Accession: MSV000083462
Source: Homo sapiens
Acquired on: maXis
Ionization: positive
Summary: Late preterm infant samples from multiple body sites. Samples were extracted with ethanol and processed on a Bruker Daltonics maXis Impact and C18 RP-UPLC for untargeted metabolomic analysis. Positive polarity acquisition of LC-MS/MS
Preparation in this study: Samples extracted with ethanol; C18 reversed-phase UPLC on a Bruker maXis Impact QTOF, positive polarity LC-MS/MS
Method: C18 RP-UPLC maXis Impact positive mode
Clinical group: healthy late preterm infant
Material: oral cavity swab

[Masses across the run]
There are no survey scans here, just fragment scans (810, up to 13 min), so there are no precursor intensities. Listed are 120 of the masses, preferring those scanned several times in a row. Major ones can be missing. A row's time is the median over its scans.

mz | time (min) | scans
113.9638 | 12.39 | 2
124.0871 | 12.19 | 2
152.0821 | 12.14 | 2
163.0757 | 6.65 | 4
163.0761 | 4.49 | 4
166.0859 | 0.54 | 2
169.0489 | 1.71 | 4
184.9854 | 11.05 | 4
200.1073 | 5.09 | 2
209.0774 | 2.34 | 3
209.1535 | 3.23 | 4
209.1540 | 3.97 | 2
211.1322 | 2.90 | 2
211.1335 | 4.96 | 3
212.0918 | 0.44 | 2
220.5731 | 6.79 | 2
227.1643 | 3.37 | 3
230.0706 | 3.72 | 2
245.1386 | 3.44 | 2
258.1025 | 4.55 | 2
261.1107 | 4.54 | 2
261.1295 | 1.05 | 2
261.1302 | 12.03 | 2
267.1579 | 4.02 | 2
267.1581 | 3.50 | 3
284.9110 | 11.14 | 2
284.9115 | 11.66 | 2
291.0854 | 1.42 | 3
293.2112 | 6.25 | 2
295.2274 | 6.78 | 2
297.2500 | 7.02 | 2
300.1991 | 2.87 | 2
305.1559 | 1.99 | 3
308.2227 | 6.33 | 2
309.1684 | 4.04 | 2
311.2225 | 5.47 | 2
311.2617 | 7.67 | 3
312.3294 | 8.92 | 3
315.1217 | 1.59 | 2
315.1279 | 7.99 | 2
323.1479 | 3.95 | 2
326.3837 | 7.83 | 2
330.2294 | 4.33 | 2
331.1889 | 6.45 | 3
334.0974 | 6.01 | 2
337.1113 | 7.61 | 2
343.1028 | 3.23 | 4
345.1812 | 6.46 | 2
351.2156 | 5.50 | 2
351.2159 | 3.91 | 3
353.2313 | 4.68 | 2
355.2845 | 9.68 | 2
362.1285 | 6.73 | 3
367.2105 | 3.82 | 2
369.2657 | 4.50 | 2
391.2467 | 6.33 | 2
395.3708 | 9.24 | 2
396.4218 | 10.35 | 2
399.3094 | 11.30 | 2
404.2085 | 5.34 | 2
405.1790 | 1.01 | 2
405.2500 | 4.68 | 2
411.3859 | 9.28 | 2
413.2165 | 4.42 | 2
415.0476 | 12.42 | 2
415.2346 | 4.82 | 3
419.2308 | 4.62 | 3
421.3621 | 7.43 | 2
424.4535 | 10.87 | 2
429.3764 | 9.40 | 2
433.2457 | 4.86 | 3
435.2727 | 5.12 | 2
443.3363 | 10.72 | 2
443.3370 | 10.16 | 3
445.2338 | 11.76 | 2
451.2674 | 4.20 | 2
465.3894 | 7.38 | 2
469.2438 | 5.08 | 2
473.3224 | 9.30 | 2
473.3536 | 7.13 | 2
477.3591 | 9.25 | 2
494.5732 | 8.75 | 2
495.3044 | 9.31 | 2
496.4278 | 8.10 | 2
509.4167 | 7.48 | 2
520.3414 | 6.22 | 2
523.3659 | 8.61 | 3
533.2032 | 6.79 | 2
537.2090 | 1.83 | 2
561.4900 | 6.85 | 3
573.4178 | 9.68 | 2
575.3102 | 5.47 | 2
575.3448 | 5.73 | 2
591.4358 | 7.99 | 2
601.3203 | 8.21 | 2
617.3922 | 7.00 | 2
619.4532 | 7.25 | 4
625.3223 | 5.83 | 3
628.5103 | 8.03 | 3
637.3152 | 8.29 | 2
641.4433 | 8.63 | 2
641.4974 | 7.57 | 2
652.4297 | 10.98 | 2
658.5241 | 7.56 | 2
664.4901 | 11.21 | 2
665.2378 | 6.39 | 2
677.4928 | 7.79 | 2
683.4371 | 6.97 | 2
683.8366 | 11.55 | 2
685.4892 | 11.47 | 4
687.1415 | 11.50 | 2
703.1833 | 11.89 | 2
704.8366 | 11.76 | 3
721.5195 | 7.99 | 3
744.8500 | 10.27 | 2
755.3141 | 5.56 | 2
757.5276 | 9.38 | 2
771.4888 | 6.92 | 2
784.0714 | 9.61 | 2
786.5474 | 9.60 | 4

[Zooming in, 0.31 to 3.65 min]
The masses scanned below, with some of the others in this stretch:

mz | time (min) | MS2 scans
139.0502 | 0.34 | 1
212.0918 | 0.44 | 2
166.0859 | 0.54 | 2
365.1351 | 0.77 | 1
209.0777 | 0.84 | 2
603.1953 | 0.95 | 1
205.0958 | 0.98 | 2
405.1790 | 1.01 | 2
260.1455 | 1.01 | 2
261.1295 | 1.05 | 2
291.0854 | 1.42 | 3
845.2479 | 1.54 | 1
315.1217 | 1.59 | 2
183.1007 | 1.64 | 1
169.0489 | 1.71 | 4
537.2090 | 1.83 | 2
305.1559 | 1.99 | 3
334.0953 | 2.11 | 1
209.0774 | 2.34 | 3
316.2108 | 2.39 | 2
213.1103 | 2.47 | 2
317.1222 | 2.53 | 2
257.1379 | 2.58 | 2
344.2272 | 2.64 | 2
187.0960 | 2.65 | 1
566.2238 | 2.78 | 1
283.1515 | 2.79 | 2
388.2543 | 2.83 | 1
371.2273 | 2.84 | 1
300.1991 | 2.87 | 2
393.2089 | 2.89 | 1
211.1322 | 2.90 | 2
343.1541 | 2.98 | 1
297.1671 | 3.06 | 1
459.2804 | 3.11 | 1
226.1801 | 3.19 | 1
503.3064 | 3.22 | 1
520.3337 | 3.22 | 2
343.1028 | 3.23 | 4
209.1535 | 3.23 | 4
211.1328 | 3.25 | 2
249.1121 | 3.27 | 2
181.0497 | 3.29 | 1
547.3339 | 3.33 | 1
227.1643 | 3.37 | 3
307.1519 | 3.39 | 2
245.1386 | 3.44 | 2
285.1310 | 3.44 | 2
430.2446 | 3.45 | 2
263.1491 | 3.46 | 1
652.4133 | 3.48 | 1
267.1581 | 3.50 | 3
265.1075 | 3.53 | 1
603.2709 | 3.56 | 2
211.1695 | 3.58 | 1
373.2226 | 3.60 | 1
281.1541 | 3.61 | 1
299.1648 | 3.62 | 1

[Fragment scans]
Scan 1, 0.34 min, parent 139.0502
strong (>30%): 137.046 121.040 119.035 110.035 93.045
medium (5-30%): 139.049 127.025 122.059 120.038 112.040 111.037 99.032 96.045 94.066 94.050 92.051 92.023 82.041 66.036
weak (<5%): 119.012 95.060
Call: [M+H]+ of C6H6N2O2, probably Urocanic acid, O=C(O)C=Cc1cnc[nH]1.

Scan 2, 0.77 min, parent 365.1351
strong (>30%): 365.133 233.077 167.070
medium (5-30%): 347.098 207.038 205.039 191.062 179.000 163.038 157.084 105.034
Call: [M+Na]+ of C20H22O5; a weak lead is Di(propylene glycol) dibenzoate, CC(COCC(C)OC(=O)c1ccccc1)OC(=O)c1ccccc1 or something close to it. This ion alone may not settle the call. Estimated probability 0.63.
Fragment ions: 365.133: C20H22NaO5+ precursor | 233.077: C11H14NaO4+ | 157.084: C6H14NaO3+ | 105.034: C7H5O+

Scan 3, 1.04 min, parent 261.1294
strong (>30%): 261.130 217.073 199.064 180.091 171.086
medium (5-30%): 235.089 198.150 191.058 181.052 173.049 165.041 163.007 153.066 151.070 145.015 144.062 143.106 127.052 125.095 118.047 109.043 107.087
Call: Tentative composition C10H22NaO6+. This ion alone may not settle the call.

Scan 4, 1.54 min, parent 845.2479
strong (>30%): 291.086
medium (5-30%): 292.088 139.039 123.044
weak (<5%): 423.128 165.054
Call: Ion formula C40H45O20+; adduct and structure open. Estimated probability 0.94.
Fragment ions: 423.128: C20H23O10+ | 291.086: C15H15O6+ | 165.054: C9H9O3+ | 139.039: C7H7O3+ | 123.044: C7H7O2+

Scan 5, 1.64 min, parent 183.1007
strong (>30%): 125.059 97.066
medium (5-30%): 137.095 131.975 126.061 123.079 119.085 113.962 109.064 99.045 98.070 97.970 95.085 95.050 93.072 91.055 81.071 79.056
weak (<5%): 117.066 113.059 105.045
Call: Ion C10H15O3+, likely [M+H]+ of C10H14O3; structure open. Estimated probability 0.93.
Fragment ions: 137.095: C9H13O+ loss of CH2O2 | 125.059: C7H9O2+ loss of C3H6O | 119.085: C9H11+ loss of CH2O2 + H2O | 113.059: C6H9O2+ loss of C4H6O | 109.064: C7H9O+ loss of C3H6O2 | 99.045: C5H7O2+ loss of C5H8O | 97.066: C6H9O+ loss of C4H6O2 | 95.085: C7H11+ loss of C3H4O3 | 95.050: C6H7O+ loss of C4H8O2 | 91.055: C7H7+ loss of C3H8O3 | 81.071: C6H9+

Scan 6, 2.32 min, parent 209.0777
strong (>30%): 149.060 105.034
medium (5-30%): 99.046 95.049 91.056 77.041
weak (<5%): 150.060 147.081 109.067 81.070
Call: Ion C9H14NaO4+, likely [M+Na]+ of C9H14O4; structure open. This ion alone may not settle the call. Estimated probability 0.91.
Fragment ions: 149.060: C9H9O2+ | 105.034: C7H5O+ | 99.046: C5H7O2+ | 95.049: C6H7O+ | 91.056: C7H7+

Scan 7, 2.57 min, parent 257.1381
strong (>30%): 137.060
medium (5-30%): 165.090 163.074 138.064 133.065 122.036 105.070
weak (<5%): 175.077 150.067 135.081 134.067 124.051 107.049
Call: Ion C13H21O5+, likely [M+H]+ of C13H20O5; structure open. Estimated probability 0.98.
Fragment ions: 165.090: C10H13O2+ loss of C3H8O3 | 137.060: C8H9O2+ | 133.065: C9H9O+ | 105.070: C8H9+
Structure candidates for C13H20O5 [M+H]+, most likely first: 2-[4-(3-Hydroxypropyl)-2-methoxyphenoxy]-1,3-propanediol, COc1cc(CCCO)ccc1OC(CO)CO 50% | something else 50%

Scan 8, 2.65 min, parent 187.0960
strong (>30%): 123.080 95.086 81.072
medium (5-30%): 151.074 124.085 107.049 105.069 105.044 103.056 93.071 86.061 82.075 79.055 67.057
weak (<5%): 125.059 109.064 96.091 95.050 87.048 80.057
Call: Ion C9H15O4+, likely [M+H]+ of C9H14O4; structure open. Estimated probability 0.99.
Fragment ions: 151.074: C9H11O2+ loss of 2 H2O | 125.059: C7H9O2+ loss of C2H6O2 | 123.080: C8H11O+ loss of CH2O2 + H2O | 109.064: C7H9O+ loss of C2H6O3 | 107.049: C7H7O+ | 105.069: C8H9+ | 95.086: C7H11+ loss of C2H4O4 | 95.050: C6H7O+ loss of C3H8O3 | 93.071: C7H9+ loss of C2H6O4 | 81.072: C6H9+ | 79.055: C6H7+

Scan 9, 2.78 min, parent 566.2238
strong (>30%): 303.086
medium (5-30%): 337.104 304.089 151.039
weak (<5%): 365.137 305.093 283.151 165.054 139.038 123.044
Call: Tentative composition C27H36NO12+. Estimated probability 0.68.
Fragment ions: 303.086: C16H15O6+ | 283.151: C22H19+ | 151.039: C8H7O3+

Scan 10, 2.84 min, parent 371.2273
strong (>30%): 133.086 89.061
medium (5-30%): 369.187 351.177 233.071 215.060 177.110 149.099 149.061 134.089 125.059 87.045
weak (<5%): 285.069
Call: [M+H]+ of C16H34O9, probably Octaethylene glycol, OCCOCCOCCOCCOCCOCCOCCOCCO. Estimated probability 0.88. Likely class: Organooxygen compounds.
Fragment ions: 149.061: C9H9O2+ | 133.086: C6H13O3+ from *CCOCCOCCO | 125.059: C7H9O2+ | 89.061: C4H9O2+ from *CCOCCO | 87.045: C4H7O2+
Structure candidates for C16H34O9 [M+H]+, most likely first: Octaethylene glycol, OCCOCCOCCOCCOCCOCCOCCOCCO 88% | something else 12%

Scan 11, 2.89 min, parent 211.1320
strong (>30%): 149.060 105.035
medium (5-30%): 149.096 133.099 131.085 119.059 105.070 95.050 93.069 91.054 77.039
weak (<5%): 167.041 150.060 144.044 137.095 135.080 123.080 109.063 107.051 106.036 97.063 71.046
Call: Ion C12H19O3+, likely [M+H]+ of C12H18O3; structure open. Estimated probability 0.82.
Fragment ions: 149.096: C10H13O+ loss of C2H6O2 | 149.060: C9H9O2+ | 131.085: C10H11+ | 105.070: C8H9+ | 105.035: C7H5O+ | 95.050: C6H7O+ | 93.069: C7H9+ | 91.054: C7H7+ | 77.039: C6H5+

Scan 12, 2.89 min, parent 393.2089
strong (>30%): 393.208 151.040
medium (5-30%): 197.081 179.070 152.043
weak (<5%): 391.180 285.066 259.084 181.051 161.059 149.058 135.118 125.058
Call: Elutes with scan 10, and together they fit one molecule, C16H34O9, as [M+H]+ there and [M+Na]+ here. [M+Na]+ of C16H34O9; a weak lead is Octaethylene glycol, OCCOCCOCCOCCOCCOCCOCCOCCO or something close to it. This ion alone may not settle the call. Estimated probability 0.63.
Fragment ions: 393.208: C16H34NaO9+ precursor | 197.081: C10H13O4+ | 181.051: C9H9O4+ | 161.059: C10H9O2+ | 151.040: C8H7O3+ | 135.118: C10H15+

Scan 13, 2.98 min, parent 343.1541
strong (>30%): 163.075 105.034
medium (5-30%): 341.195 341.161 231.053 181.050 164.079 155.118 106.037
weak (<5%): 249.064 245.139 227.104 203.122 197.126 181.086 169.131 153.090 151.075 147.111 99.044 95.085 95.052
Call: Ion formula C20H23O5+; adduct and structure open. Estimated probability 0.99. Likely class: Benzene and substituted derivatives.
Fragment ions: 181.086: C10H13O3+ | 181.050: C9H9O4+ | 163.075: C10H11O2+ | 151.075: C9H11O2+ | 105.034: C7H5O+ | 99.044: C5H7O2+

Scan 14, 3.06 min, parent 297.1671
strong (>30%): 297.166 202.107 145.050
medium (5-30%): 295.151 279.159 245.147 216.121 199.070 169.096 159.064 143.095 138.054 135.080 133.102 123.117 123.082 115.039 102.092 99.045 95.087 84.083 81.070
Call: Precursor loses H2O to 279.159. Fragments with one fitting formula: 133.102 C10H13+, 95.087 C7H11+, 81.070 C6H9+. No confident formula. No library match.

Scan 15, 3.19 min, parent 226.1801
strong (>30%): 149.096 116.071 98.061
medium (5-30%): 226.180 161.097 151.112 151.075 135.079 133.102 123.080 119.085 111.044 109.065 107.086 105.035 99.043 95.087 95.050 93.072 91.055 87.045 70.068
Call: Ion C13H24NO2+, likely [M+H]+ of C13H23NO2; structure open. Estimated probability 0.75.
Fragment ions: 226.180: C13H24NO2+ precursor | 151.112: C10H15O+ loss of C3H9NO | 149.096: C10H13O+ | 133.102: C10H13+ | 123.080: C8H11O+ | 119.085: C9H11+ | 116.071: C5H10NO2+ | 111.044: C6H7O2+ | 109.065: C7H9O+ | 107.086: C8H11+ | 105.035: C7H5O+ | 99.043: C5H7O2+ | 98.061: C5H8NO+ | 95.087: C7H11+ | 95.050: C6H7O+ | 91.055: C7H7+ | 87.045: C4H7O2+
Structure candidates for C13H23NO2 [M+H]+, most likely first: CC(C)(C)C1=CCN(CCCC(=O)O)CC1 (in silico) 11% | something else 89%

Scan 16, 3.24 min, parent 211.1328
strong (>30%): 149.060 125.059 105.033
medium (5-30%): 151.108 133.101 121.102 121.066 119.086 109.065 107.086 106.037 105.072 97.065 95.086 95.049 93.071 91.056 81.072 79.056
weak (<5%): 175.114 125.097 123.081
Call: Ion C12H19O3+, likely [M+H]+ of C12H18O3; structure open. Estimated probability 0.81.
Fragment ions: 149.060: C9H9O2+ | 133.101: C10H13+ loss of C2H6O3 | 125.097: C8H13O+ loss of C4H6O2 | 125.059: C7H9O2+ loss of C5H10O | 123.081: C8H11O+ loss of C4H8O2 | 121.102: C9H13+ loss of C3H6O3 | 121.066: C8H9O+ loss of C4H10O2 | 119.086: C9H11+ loss of C3H8O3 | 109.065: C7H9O+ | 107.086: C8H11+ | 105.033: C7H5O+ | 97.065: C6H9O+ | 95.086: C7H11+ | 95.049: C6H7O+ | 93.071: C7H9+ | 91.056: C7H7+

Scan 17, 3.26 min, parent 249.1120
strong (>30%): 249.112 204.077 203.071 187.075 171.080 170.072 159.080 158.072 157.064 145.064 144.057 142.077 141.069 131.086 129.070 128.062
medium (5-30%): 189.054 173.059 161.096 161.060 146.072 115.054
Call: Ion formula C14H17O4+; adduct and structure open. Estimated probability 1.00.
Fragment ions: 249.112: C14H17O4+ precursor | 203.071: C12H11O3+ loss of C2H6O | 189.054: C11H9O3+ loss of C3H8O | 187.075: C12H11O2+ loss of C2H6O2 | 173.059: C11H9O2+ loss of C3H8O2 | 171.080: C12H11O+ loss of C2H6O3 | 161.096: C11H13O+ loss of C3H4O3 | 161.060: C10H9O2+ loss of C4H8O2 | 159.080: C11H11O+ loss of C3H6O3 | 157.064: C11H9O+ loss of C3H8O3 | 145.064: C10H9O+ | 141.069: C11H9+ | 131.086: C10H11+ | 129.070: C10H9+ | 115.054: C9H7+

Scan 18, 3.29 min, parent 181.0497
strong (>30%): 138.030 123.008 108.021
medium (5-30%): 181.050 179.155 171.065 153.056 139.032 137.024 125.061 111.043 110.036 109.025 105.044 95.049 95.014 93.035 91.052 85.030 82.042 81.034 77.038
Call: Ion formula C9H9O4+; adduct and structure open. Estimated probability 1.00. Likely class: Benzene and substituted derivatives.
Fragment ions: 181.050: C9H9O4+ precursor | 153.056: C8H9O3+ loss of CO | 137.024: C7H5O3+ loss of C2H4O | 125.061: C7H9O2+ loss of C2O2 | 111.043: C6H7O2+ loss of C3H2O2 | 95.049: C6H7O+ loss of C3H2O3 | 95.014: C5H3O2+ loss of C4H6O2 | 93.035: C6H5O+ loss of C3H4O3 | 81.034: C5H5O+ | 77.038: C6H5+

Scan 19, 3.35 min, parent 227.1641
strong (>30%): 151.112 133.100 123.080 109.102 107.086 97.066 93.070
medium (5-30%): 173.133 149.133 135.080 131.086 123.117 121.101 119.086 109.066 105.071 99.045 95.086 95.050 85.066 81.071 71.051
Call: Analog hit: ilicic acid | C=C(C(=O)O)C1CCC2(C)CCCC(C)(O)C2C1 | [M+H]+ | delta -26.0157 | -C2H2. 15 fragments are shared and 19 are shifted. Formula C13H22O3, [M+H]+. The formula is firmer than the structure.
Fragment ions: 173.133: C13H17+ loss of 3 H2O | 151.112: C10H15O+ loss of C3H8O2 | 149.133: C11H17+ loss of C2H6O3 | 133.100: C10H13+ | 131.086: C10H11+ | 123.080: C8H11O+ | 121.101: C9H13+ | 119.086: C9H11+ | 109.102: C8H13+ | 109.066: C7H9O+ | 107.086: C8H11+ | 105.071: C8H9+ | 97.066: C6H9O+ | 95.086: C7H11+ | 95.050: C6H7O+ | 93.070: C7H9+ | 85.066: C5H9O+ | 81.071: C6H9+

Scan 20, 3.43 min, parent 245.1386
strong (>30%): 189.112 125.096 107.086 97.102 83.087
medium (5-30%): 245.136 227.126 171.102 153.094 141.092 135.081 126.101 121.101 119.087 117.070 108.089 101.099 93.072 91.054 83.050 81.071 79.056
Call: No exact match. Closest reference: Azelaic acid, O=C(O)CCCCCCCC(=O)O ([M+H]+ 189.1121), shifted by +56.0262 (+C3H4O). 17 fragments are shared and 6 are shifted. Likely C12H20O5, observed as [M+H]+. Treat the relationship as a lead only.
Fragment ions: 245.136: C12H21O5+ precursor | 227.126: C12H19O4+ loss of H2O | 189.112: C9H17O4+ loss of C3H4O | 171.102: C9H15O3+ loss of C3H6O2 | 141.092: C8H13O2+ | 135.081: C9H11O+ | 125.096: C8H13O+ | 117.070: C9H9+ | 107.086: C8H11+ | 97.102: C7H13+ | 93.072: C7H9+ | 91.054: C7H7+ | 83.087: C6H11+ | 83.050: C5H7O+ | 81.071: C6H9+

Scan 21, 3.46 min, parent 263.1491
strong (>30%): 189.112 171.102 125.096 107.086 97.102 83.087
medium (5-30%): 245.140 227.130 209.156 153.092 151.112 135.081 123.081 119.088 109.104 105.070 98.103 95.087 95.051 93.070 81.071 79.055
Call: Likely the lipid MG 9:1;O2 (C12H22O6, [M+H]+). Estimated probability 0.75.
Fragment ions: 245.140: C12H21O5+ loss of H2O | 227.130: C12H19O4+ loss of 2 H2O | 189.112: C9H17O4+ loss of C3H6O2 | 171.102: C9H15O3+ loss of C3H8O3 | 153.092: C9H13O2+ | 151.112: C10H15O+ | 135.081: C9H11O+ | 125.096: C8H13O+ | 123.081: C8H11O+ | 107.086: C8H11+ | 105.070: C8H9+ | 97.102: C7H13+ | 95.087: C7H11+ | 93.070: C7H9+ | 83.087: C6H11+ | 81.071: C6H9+ | 79.055: C6H7+

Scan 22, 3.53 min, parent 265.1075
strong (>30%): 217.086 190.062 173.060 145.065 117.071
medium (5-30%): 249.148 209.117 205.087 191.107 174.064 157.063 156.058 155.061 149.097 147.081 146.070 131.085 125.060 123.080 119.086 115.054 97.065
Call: Ion C14H17O5+, likely [M+H]+ of C14H16O5; structure open. Estimated probability 0.81.
Fragment ions: 217.086: C13H13O3+ loss of CH4O2 | 209.117: C12H17O3+ loss of C2O2 | 205.087: C12H13O3+ loss of C2H4O2 | 191.107: C12H15O2+ loss of C2H2O3 | 173.060: C11H9O2+ loss of C3H8O3 | 149.097: C10H13O+ | 147.081: C10H11O+ | 145.065: C10H9O+ | 131.085: C10H11+ | 125.060: C7H9O2+ | 123.080: C8H11O+ | 119.086: C9H11+ | 117.071: C9H9+ | 115.054: C9H7+ | 97.065: C6H9O+
Structure candidates for C14H16O5 [M+H]+, most likely first: COC(=O)C=CC=Cc1cc(OC)c(O)c(OC)c1 46% | [2,6-dimethoxy-4-[(E)-3-oxobut-1-enyl]phenyl] acetate, COc1cc(C=CC(C)=O)cc(OC)c1OC(C)=O 6% | something else 48%

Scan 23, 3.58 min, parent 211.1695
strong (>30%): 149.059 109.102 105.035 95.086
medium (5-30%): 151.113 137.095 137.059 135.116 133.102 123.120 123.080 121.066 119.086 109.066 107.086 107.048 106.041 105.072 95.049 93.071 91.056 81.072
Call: Ion C13H23O2+, likely [M+H]+ of C13H22O2; structure open. Estimated probability 0.92.
Fragment ions: 151.113: C10H15O+ loss of C3H8O | 137.095: C9H13O+ loss of C4H10O | 135.116: C10H15+ loss of C3H8O2 | 133.102: C10H13+ | 123.080: C8H11O+ loss of C5H12O | 109.102: C8H13+ | 109.066: C7H9O+ | 107.086: C8H11+ | 107.048: C7H7O+ | 95.086: C7H11+ | 95.049: C6H7O+ | 93.071: C7H9+ | 81.072: C6H9+

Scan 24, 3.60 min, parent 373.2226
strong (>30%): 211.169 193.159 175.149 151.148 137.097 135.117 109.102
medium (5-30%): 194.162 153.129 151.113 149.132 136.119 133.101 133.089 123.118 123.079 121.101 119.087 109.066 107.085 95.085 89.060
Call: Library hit: CC1=C(CCC(C)OC2OC(CO)C(O)C(O)C2O)C(C)(C)CC(=O)C1; C19H32O7; [M+H]+. No standard was run, so an isomer is possible.
Fragment ions: 211.169: C13H23O2+ | 193.159: C13H21O+ | 175.149: C13H19+ | 151.148: C11H19+ | 151.113: C10H15O+ | 149.132: C11H17+ | 137.097: C9H13O+ | 135.117: C10H15+ | 133.101: C10H13+ | 123.118: C9H15+ | 123.079: C8H11O+ | 121.101: C9H13+ | 119.087: C9H11+ | 109.102: C8H13+ | 109.066: C7H9O+ | 107.085: C8H11+ | 95.085: C7H11+

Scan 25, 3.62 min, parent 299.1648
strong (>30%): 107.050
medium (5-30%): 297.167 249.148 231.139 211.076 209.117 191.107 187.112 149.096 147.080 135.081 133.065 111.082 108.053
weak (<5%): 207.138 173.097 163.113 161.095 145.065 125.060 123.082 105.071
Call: Ion formula C19H23O3+; adduct and structure open. Estimated probability 1.00.
Fragment ions: 249.148: C15H21O3+ loss of C4H2 | 231.139: C15H19O2+ loss of C4H4O | 211.076: C14H11O2+ loss of C5H12O | 209.117: C12H17O3+ loss of C7H6 | 191.107: C12H15O2+ | 187.112: C13H15O+ | 173.097: C12H13O+ | 163.113: C11H15O+ | 149.096: C10H13O+ | 147.080: C10H11O+ | 145.065: C10H9O+ | 135.081: C9H11O+ | 133.065: C9H9O+ | 125.060: C7H9O2+ | 111.082: C7H11O+ | 107.050: C7H7O+ | 105.071: C8H9+

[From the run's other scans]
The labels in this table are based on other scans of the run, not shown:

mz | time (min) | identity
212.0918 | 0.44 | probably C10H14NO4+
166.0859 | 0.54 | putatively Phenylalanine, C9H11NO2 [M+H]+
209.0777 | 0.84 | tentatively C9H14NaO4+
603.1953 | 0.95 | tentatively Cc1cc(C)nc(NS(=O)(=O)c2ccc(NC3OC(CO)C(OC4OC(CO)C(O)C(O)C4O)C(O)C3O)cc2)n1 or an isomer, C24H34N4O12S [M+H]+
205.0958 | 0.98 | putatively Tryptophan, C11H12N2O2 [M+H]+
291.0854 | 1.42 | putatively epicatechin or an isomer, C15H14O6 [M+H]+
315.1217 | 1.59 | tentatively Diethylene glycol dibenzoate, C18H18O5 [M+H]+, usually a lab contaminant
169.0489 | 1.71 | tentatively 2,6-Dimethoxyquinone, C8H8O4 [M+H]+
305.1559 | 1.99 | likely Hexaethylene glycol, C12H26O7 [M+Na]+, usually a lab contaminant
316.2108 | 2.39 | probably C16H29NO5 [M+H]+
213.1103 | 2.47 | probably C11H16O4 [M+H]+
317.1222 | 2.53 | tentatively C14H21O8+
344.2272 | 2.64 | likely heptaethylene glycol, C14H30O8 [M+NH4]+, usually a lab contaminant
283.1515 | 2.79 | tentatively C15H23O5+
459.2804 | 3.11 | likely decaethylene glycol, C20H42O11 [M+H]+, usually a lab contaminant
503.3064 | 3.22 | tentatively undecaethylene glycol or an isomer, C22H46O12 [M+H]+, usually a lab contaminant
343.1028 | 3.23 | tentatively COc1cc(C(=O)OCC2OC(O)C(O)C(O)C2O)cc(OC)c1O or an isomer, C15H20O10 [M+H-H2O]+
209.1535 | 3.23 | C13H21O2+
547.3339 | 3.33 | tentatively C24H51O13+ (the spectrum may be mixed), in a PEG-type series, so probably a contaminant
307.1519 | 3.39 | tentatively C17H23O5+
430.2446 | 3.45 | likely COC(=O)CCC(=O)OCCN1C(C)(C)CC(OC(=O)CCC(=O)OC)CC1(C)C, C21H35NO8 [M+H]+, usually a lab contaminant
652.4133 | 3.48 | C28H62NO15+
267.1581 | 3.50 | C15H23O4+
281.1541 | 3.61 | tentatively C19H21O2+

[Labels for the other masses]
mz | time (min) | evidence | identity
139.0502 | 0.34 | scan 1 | likely Urocanic acid, C6H6N2O2 [M+H]+
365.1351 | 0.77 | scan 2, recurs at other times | tentatively Di(propylene glycol) dibenzoate or an isomer, C20H22O5 [M+Na]+, usually a lab contaminant (perhaps background, or a peak's tail)
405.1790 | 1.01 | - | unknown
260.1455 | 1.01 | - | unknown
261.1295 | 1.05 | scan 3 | tentatively C10H22NaO6+
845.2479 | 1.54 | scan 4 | C40H45O20+
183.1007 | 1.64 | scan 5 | probably C10H14O3 [M+H]+
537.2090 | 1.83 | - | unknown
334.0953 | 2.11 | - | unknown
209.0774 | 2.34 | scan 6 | probably C9H14O4 [M+Na]+
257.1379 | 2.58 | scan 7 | probably C13H20O5 [M+H]+
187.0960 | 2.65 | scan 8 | probably C9H14O4 [M+H]+
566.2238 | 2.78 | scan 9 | tentatively C27H36NO12+
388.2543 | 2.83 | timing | probably [M+NH4]+ of the molecule that gives 371.2273 (likely Octaethylene glycol), usually a lab contaminant
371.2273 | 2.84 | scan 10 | likely Octaethylene glycol, C16H34O9 [M+H]+, usually a lab contaminant
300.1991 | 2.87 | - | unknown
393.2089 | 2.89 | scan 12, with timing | probably [M+Na]+ of the molecule that gives 371.2273 (likely Octaethylene glycol), usually a lab contaminant
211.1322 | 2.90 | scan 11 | probably C12H18O3 [M+H]+
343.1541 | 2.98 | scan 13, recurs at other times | C20H23O5+ (perhaps background, or a peak's tail)
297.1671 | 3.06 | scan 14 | unknown
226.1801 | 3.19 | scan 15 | probably C13H23NO2 [M+H]+
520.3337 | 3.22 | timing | probably [M+NH4]+ of the molecule that gives 503.3064 (tentatively undecaethylene glycol or an isomer), usually a lab contaminant
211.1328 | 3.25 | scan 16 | probably C12H18O3 [M+H]+
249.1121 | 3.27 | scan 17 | C14H17O4+
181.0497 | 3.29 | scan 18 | C9H9O4+
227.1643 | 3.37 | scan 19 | probably C13H22O3 [M+H]+
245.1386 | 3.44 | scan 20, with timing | probably [M+H-H2O]+ of the molecule that gives 263.1491 (likely MG 9:1;O2)
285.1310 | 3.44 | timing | probably [M+Na]+ of the molecule that gives 263.1491 (likely MG 9:1;O2)
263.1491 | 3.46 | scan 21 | likely MG 9:1;O2, C12H22O6 [M+H]+
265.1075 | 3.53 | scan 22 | probably C14H16O5 [M+H]+
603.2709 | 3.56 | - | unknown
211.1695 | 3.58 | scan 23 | probably C13H22O2 [M+H]+
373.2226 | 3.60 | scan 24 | putatively CC1=C(CCC(C)OC2OC(CO)C(O)C(O)C2O)C(C)(C)CC(=O)C1 or an isomer, C19H32O7 [M+H]+
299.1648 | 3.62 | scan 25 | C19H23O3+

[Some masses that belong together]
- At 2.84 min, 3 masses probably come from one molecule, likely Octaethylene glycol (C16H34O9), usually a lab contaminant: 371.2273 [M+H]+, 393.2089 [M+Na]+ and 388.2543 [M+NH4]+.
- At 3.22 min, 2 masses probably come from one molecule, tentatively undecaethylene glycol or an isomer (C22H46O12), usually a lab contaminant: 503.3064 [M+H]+ and 520.3337 [M+NH4]+.
- At 3.46 min, 3 masses probably come from one molecule, likely MG 9:1;O2 (C12H22O6): 263.1491 [M+H]+, 285.1310 [M+Na]+ and 245.1386 [M+H-H2O]+.